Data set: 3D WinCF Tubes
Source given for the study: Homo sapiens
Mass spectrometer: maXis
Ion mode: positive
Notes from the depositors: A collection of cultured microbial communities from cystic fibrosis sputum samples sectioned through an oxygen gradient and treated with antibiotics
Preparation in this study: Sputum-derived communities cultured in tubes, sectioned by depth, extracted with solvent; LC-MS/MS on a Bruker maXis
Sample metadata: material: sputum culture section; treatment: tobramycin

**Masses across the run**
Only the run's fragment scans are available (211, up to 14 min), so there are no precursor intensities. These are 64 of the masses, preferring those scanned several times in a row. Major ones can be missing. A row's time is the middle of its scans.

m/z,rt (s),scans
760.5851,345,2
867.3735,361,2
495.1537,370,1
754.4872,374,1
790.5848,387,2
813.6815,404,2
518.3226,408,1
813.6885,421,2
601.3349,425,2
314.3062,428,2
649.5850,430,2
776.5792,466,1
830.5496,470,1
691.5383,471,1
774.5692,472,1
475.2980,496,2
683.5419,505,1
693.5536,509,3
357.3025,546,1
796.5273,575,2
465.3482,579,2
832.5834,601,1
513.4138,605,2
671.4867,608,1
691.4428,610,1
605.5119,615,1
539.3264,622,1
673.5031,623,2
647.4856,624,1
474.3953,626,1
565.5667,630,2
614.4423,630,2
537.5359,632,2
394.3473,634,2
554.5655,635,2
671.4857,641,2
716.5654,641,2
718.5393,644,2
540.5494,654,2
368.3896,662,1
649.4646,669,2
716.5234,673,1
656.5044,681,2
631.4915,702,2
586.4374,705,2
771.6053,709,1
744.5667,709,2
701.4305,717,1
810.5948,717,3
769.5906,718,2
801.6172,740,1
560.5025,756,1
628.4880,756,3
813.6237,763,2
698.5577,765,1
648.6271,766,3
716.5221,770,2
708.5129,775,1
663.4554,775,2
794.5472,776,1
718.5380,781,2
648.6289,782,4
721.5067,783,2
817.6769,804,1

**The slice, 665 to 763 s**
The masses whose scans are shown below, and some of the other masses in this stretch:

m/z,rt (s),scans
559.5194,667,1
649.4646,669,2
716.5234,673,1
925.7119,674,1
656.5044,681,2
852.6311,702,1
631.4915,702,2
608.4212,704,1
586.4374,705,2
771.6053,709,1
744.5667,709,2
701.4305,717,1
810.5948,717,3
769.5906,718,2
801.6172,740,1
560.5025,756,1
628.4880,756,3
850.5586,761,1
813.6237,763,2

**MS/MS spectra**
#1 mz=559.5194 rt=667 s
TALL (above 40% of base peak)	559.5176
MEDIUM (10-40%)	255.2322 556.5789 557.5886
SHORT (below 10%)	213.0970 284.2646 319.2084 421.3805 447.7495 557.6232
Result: Tentative composition C34H68N2NaO2+. This ion alone may not settle the call.

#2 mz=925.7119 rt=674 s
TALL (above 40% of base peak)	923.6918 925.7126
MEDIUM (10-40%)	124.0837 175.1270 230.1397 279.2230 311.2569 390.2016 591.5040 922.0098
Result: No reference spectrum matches. No formula scored well.

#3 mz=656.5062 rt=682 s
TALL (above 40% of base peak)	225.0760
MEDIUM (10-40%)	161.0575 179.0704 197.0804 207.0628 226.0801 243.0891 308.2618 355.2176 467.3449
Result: Ion C37H70NO8+, likely [M+NH4]+ of C37H66O8; structure open. Class: Carboxylic acids and derivatives. This scan alone may not settle the call.

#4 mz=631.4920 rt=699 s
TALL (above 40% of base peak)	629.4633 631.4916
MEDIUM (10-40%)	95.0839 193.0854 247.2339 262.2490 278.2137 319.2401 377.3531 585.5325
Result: Tentative composition C39H67O6+. This scan alone may not settle the call. Much of the strong signal is not assigned to this ion.

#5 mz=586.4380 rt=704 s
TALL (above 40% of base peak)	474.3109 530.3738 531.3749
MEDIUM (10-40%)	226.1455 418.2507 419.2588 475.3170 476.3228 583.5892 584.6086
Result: Tentative composition C38H56N3O2+. This scan alone may not settle the call.

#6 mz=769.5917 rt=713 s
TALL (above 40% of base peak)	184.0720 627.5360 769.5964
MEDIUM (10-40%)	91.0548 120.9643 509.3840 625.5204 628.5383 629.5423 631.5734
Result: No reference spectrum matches. No formula scored well. Low-mass fragments fit 91.0548 C7H7+. Commonly read as 91.0548 (benzyl or tropylium), though other structures fit.

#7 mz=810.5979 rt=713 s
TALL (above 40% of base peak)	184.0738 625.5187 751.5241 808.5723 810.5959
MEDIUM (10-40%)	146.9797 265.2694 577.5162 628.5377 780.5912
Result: Ion C46H85NO8P+, likely [M+H]+ of C46H84NO8P; structure open. Class: Glycerophospholipids.

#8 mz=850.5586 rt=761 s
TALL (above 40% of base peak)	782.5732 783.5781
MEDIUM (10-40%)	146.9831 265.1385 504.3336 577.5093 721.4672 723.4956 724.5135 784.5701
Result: Tentative composition C45H82NNaO10P+. This ion alone may not settle the call.

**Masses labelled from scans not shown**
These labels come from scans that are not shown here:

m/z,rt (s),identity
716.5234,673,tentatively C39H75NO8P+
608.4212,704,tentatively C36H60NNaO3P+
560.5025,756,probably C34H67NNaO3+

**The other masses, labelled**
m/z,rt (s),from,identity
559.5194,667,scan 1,tentatively C34H68N2NaO2+
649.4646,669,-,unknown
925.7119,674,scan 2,unknown
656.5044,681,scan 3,probably C37H66O8 [M+NH4]+
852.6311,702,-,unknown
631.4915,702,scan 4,tentatively C39H67O6+ (the spectrum may be mixed)
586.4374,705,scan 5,tentatively C38H56N3O2+
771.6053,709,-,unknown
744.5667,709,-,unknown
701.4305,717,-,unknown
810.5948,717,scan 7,probably C46H84NO8P [M+H]+
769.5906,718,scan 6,unknown
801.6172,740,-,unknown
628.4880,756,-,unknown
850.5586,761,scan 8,tentatively C45H82NNaO10P+
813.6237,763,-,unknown